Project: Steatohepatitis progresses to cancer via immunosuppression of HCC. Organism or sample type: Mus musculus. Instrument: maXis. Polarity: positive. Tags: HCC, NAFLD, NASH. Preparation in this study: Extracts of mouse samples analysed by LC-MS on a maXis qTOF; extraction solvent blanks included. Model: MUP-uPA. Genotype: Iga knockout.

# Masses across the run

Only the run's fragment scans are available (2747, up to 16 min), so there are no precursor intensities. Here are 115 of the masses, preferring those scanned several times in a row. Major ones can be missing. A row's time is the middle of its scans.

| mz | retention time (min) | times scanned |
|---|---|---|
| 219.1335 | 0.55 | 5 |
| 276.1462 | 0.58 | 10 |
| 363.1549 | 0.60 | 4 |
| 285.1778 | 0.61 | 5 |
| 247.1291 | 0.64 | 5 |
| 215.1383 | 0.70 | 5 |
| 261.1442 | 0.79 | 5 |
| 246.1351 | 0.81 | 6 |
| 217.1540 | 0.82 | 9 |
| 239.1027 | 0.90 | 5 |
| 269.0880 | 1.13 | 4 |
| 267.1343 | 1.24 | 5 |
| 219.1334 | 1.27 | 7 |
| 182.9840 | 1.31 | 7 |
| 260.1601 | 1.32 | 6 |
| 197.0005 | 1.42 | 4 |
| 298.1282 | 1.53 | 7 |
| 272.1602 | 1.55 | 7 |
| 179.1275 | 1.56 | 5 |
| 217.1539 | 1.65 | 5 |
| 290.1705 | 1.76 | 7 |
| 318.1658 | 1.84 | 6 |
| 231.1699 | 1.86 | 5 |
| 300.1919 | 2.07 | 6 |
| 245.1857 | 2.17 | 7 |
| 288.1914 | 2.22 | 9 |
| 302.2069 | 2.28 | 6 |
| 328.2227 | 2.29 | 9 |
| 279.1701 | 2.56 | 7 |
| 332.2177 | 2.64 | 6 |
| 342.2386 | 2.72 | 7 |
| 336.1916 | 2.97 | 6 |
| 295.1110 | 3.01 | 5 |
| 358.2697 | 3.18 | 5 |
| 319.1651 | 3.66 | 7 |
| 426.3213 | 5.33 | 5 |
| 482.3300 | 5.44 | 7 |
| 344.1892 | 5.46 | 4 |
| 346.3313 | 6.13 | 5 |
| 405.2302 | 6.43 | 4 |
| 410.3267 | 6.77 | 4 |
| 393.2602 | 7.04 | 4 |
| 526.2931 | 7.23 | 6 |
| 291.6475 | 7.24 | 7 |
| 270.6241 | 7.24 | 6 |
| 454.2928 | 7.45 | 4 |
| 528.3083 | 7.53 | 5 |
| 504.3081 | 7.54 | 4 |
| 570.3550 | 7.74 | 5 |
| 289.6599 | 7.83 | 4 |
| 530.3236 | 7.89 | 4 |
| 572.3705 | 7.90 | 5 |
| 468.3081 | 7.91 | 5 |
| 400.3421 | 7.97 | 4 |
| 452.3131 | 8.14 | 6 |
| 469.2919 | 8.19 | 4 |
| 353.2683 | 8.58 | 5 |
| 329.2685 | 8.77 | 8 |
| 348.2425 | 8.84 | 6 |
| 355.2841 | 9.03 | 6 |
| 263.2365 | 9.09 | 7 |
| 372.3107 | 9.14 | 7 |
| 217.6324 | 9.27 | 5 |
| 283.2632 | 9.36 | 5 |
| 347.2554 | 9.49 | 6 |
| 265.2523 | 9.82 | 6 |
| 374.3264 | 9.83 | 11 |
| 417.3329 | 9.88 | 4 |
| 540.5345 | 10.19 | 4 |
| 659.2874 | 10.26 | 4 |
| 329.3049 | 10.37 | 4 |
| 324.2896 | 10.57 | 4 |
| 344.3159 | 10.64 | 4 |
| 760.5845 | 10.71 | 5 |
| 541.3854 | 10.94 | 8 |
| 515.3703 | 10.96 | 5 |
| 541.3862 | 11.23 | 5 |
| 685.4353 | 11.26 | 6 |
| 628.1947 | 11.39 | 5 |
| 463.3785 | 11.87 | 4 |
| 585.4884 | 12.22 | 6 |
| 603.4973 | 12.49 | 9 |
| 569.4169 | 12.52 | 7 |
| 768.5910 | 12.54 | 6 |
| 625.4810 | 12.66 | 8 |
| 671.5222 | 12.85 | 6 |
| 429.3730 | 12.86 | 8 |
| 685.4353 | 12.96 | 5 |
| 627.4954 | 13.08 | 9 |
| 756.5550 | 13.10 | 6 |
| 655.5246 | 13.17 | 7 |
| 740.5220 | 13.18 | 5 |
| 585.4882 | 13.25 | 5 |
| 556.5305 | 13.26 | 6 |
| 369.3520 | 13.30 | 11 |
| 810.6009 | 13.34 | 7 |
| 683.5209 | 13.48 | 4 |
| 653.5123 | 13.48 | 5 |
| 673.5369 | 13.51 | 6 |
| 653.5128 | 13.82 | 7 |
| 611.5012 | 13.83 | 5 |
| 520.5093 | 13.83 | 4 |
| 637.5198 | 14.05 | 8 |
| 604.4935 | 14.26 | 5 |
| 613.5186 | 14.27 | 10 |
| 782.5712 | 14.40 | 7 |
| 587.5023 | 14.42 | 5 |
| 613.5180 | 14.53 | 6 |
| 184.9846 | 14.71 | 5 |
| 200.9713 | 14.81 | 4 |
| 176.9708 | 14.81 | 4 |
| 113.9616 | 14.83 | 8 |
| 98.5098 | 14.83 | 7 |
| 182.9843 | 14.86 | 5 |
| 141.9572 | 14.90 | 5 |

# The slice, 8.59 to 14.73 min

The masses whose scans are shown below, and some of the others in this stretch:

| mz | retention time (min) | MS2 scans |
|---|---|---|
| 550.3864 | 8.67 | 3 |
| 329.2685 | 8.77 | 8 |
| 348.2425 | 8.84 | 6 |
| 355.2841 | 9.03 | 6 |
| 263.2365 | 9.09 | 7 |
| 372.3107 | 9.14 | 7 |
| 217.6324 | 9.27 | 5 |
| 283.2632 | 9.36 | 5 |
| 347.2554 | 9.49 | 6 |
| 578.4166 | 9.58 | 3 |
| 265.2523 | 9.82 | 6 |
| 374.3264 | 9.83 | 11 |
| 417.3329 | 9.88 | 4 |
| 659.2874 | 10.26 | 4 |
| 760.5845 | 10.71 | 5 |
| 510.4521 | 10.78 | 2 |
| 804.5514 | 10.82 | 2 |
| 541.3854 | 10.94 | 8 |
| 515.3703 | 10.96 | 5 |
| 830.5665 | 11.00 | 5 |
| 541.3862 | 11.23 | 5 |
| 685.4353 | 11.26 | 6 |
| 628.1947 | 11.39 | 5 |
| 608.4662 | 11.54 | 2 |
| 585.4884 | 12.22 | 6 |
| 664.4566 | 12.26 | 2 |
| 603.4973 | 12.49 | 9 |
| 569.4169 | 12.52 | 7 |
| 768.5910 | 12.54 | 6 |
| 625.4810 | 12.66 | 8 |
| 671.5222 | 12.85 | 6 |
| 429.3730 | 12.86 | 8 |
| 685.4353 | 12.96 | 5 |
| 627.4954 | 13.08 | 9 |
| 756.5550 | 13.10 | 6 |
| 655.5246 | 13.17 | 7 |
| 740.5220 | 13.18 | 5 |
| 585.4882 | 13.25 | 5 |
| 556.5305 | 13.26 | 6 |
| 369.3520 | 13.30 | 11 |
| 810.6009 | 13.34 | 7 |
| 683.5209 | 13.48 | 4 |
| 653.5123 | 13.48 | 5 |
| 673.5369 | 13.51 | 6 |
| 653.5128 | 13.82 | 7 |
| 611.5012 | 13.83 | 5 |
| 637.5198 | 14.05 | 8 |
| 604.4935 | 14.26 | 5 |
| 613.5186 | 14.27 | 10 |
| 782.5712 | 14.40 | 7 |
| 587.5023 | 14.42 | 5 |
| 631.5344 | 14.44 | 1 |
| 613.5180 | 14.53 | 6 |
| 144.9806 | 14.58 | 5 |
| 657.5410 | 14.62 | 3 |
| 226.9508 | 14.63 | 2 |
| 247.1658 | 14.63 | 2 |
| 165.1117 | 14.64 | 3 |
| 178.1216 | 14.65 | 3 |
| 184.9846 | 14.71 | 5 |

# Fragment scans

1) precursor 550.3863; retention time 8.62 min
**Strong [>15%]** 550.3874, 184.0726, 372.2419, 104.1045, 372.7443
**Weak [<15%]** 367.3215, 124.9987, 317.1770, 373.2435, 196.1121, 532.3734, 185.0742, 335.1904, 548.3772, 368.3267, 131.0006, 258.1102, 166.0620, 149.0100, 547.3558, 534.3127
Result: [M+H]+ of C28H56NO7P. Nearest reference: LPC 20:1; the fit is partial. Class: lysophosphatidylcholine.
Fragment ions:
  550.3874 C28H57NO7P+ precursor
  532.3734 C28H55NO6P+
  367.3215 C26H41N+•
  184.0726 C5H15NO4P+
  124.9987 C2H6O4P+

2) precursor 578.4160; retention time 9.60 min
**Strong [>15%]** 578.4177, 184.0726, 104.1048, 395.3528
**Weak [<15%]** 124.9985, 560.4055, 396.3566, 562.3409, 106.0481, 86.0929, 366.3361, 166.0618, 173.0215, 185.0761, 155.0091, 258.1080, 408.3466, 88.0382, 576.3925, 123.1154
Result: [M+H]+ of LPC 22:1, C30H60NO7P. Confidence 0.97.
Fragment ions:
  578.4177 C30H61NO7P+ precursor
  560.4055 C30H59NO6P+
  395.3528 C28H45N+•
  184.0726 C5H15NO4P+
  124.9985 C2H6O4P+

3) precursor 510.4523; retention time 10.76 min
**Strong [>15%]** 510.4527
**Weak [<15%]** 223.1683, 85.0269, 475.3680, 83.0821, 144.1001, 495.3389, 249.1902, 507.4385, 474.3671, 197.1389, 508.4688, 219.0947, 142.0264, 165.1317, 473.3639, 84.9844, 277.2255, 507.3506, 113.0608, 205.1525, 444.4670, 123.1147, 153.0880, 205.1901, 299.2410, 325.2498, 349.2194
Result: Level 3: CAR 24:1 | C31H59NO4 | [M+H]+. The chain is known only by its carbons and double bonds.
Fragment ions:
  510.4527 C31H60NO4+ precursor
  223.1683 C14H23O2+

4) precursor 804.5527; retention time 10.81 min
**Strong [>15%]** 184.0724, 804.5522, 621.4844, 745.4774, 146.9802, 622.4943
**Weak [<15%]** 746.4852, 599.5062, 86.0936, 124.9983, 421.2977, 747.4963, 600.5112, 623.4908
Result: Composition C44H80NNaO8P+; not identified further. Confidence 0.98. Class: Glycerophospholipids.
Fragment ions:
  804.5522 C44H80NNaO8P+ precursor
  745.4774 C41H71NaO8P+
  146.9802 C2H5NaO4P+

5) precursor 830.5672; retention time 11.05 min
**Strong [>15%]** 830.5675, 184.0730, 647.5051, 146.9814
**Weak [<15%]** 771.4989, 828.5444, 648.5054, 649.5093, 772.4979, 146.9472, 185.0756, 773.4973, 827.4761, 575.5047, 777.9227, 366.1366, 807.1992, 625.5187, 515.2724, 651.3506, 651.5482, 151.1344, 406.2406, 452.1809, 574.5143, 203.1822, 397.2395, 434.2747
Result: Composition C46H82NNaO8P+; not identified further. Confidence 0.94. Class: Glycerophospholipids.
Fragment ions:
  830.5675 C46H82NNaO8P+ precursor
  772.4979 C43H74NaO8P+•
  575.5047 C40H65NO+•
  146.9814 C2H5NaO4P+
  146.9472 C3O5P+

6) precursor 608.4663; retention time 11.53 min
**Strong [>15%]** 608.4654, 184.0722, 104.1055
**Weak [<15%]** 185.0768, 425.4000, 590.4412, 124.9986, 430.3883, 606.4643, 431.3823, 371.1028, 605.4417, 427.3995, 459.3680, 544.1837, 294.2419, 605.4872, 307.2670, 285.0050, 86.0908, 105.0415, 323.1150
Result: Fragments are those of a lysophosphatidylcholine. Mass fits LPC 24:0, C32H66NO7P, as [M+H]+. Branching and the place of the chain on the backbone are not determined.
Fragment ions:
  608.4654 C32H67NO7P+ precursor
  184.0722 C5H15NO4P+
  124.9986 C2H6O4P+
  104.1055 C5H14NO+

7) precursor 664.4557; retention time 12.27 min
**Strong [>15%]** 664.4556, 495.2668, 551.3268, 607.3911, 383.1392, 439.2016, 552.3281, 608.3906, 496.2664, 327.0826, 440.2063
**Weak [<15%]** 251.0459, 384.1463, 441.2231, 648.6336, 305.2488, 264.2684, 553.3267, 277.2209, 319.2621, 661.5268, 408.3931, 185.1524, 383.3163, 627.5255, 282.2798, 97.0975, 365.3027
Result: Composition C42H64O4P+; not identified further. The selected precursor is its M+1 isotope peak. Confidence 0.97.

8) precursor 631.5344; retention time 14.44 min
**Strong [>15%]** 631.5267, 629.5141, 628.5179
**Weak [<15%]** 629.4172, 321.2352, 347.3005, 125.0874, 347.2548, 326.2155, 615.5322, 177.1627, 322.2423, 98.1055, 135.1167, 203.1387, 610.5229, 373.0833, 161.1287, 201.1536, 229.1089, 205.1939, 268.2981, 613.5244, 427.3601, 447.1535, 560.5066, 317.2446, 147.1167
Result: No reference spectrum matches. No formula scored well. By mass alone: 147.1167 C11H15+, 135.1167 C10H15+.

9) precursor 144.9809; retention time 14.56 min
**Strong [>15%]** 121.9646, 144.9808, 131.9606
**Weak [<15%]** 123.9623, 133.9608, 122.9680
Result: Likely inorganic or metal-containing ion. Confidence 0.80.

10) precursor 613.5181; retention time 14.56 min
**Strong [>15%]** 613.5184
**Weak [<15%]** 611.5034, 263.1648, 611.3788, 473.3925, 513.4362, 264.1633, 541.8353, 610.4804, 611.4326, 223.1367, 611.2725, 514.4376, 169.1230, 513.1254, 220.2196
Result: Best ion formula, uncertain: C40H69O4+. A better scan would help confirm this.

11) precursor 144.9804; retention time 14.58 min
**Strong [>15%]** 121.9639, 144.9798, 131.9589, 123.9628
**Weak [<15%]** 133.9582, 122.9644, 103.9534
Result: Likely inorganic or metal-containing ion. Confidence 0.80.

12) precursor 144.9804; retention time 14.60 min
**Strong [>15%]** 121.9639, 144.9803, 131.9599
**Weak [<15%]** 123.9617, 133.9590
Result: Likely inorganic or metal-containing ion. Confidence 0.80.

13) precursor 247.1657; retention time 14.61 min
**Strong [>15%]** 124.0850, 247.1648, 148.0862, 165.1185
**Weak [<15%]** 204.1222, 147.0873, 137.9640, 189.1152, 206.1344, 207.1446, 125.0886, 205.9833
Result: Best ion formula, uncertain: C12H19N6+. A better scan would help confirm this. Some main peaks are unassigned, so the spectrum may be mixed.

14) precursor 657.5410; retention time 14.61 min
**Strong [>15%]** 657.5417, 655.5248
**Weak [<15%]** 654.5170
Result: Composition C40H74NaO5+; not identified further.

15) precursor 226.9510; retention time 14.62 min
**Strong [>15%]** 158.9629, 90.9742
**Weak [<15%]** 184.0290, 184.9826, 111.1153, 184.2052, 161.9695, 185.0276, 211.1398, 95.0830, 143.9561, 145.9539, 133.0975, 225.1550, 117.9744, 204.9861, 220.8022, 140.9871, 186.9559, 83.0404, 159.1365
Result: Likely salt cluster ion. Confidence 0.80.

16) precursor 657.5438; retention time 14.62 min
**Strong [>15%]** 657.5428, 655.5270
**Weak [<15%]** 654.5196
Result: Best ion formula, uncertain: C40H74NaO5+. A better scan would help confirm this.

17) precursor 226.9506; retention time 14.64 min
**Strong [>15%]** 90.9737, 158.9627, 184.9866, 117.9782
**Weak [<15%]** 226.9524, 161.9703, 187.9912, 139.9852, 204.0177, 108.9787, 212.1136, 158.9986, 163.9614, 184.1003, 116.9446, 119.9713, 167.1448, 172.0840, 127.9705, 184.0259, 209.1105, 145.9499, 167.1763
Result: Likely salt cluster ion. Confidence 0.80.

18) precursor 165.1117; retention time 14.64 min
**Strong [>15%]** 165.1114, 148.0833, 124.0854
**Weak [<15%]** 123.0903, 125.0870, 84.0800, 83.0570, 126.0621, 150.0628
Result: Best ion formula, uncertain: C6H14N4Na+. A better scan would help confirm this. Confidence 0.56.
Fragment ions:
  165.1114 C6H14N4Na+ precursor
  148.0833 C6H11N3Na+
  124.0854 C6H10N3+
  84.0800 C5H10N+
  83.0570 C2H8N2Na+

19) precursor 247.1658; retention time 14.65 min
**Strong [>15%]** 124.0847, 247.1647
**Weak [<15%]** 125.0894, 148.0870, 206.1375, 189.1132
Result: Composition C12H19N6+; not identified further. A better scan would help confirm this. Some main peaks are unassigned, so the spectrum may be mixed.

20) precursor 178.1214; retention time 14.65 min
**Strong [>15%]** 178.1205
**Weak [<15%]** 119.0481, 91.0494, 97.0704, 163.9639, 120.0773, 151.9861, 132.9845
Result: Composition C11H16NO+; not identified further. A better scan would help confirm this.

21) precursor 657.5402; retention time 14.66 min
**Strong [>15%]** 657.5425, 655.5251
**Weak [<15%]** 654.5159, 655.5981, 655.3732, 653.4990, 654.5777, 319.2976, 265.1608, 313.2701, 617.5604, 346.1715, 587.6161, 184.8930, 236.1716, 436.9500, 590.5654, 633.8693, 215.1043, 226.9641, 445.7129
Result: Best ion formula, uncertain: C40H74NaO5+. A better scan would help confirm this.

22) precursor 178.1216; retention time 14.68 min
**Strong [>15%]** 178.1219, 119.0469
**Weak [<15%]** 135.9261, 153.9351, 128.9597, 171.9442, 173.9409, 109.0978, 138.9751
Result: Composition C11H16NO+; not identified further. A better scan would help confirm this.

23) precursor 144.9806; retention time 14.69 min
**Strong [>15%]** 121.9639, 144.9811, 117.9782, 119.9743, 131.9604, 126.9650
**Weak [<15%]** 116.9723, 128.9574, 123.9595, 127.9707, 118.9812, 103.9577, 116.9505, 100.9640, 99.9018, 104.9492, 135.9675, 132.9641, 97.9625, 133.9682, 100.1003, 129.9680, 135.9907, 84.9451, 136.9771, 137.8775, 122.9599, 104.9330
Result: Likely inorganic or metal-containing ion. Confidence 0.80.

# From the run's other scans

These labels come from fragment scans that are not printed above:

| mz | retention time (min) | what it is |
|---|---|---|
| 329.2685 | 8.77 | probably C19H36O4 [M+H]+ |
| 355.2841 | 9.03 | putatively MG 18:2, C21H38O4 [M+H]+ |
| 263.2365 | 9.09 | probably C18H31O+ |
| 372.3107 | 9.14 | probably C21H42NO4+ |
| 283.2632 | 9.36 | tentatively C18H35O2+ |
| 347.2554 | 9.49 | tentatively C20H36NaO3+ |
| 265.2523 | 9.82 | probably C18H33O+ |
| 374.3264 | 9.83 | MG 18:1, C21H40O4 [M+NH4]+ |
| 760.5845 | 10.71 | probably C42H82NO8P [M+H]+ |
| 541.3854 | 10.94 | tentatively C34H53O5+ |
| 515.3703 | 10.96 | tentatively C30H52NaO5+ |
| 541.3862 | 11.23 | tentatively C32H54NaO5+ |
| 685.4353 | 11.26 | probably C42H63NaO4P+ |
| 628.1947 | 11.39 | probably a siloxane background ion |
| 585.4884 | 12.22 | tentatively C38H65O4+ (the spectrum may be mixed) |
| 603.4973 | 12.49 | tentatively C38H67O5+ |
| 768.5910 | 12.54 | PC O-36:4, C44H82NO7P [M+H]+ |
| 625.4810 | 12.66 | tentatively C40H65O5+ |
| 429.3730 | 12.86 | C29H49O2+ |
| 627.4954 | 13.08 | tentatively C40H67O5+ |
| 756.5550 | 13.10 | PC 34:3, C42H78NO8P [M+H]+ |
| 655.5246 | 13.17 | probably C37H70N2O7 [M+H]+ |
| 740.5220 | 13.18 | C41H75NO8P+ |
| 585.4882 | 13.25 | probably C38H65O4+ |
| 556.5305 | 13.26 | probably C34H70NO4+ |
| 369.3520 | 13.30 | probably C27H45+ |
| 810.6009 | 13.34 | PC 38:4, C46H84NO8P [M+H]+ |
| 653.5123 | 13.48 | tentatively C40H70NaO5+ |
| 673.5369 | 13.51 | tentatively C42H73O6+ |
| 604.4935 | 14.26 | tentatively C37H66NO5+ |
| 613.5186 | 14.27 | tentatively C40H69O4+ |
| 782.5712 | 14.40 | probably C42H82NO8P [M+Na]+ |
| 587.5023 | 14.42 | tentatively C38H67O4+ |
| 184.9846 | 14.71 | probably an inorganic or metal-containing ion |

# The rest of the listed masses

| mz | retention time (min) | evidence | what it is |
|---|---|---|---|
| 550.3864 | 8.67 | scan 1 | tentatively LPC 20:1 or an isomer, C28H56NO7P [M+H]+ |
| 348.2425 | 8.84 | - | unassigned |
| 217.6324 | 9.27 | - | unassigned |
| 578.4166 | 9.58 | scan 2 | LPC 22:1, C30H60NO7P [M+H]+ |
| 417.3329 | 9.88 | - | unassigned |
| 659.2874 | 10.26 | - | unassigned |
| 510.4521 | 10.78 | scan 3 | CAR 24:1, C31H59NO4 [M+H]+ |
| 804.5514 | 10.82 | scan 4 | C44H80NNaO8P+ |
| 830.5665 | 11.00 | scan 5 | C46H82NNaO8P+ |
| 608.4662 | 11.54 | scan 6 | LPC 24:0, C32H66NO7P [M+H]+ |
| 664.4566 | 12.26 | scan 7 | perhaps an isotope peak of C42H64O4P+ |
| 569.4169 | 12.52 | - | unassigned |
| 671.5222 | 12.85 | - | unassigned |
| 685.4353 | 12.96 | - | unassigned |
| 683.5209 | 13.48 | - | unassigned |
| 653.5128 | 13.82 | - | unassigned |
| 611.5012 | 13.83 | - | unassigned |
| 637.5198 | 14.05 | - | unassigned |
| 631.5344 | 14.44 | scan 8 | unassigned |
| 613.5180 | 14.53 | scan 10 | tentatively C40H69O4+ |
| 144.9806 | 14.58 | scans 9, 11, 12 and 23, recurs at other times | probably an inorganic or metal-containing ion (perhaps background, or a peak's tail) |
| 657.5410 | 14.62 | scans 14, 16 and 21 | probably C40H74NaO5+ |
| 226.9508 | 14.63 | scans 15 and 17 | probably a salt cluster ion |
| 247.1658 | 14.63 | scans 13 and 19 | tentatively C12H19N6+ (the spectrum may be mixed) |
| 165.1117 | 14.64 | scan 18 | tentatively C6H14N4Na+ |
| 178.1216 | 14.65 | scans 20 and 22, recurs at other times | probably C11H16NO+ (perhaps background, or a peak's tail) |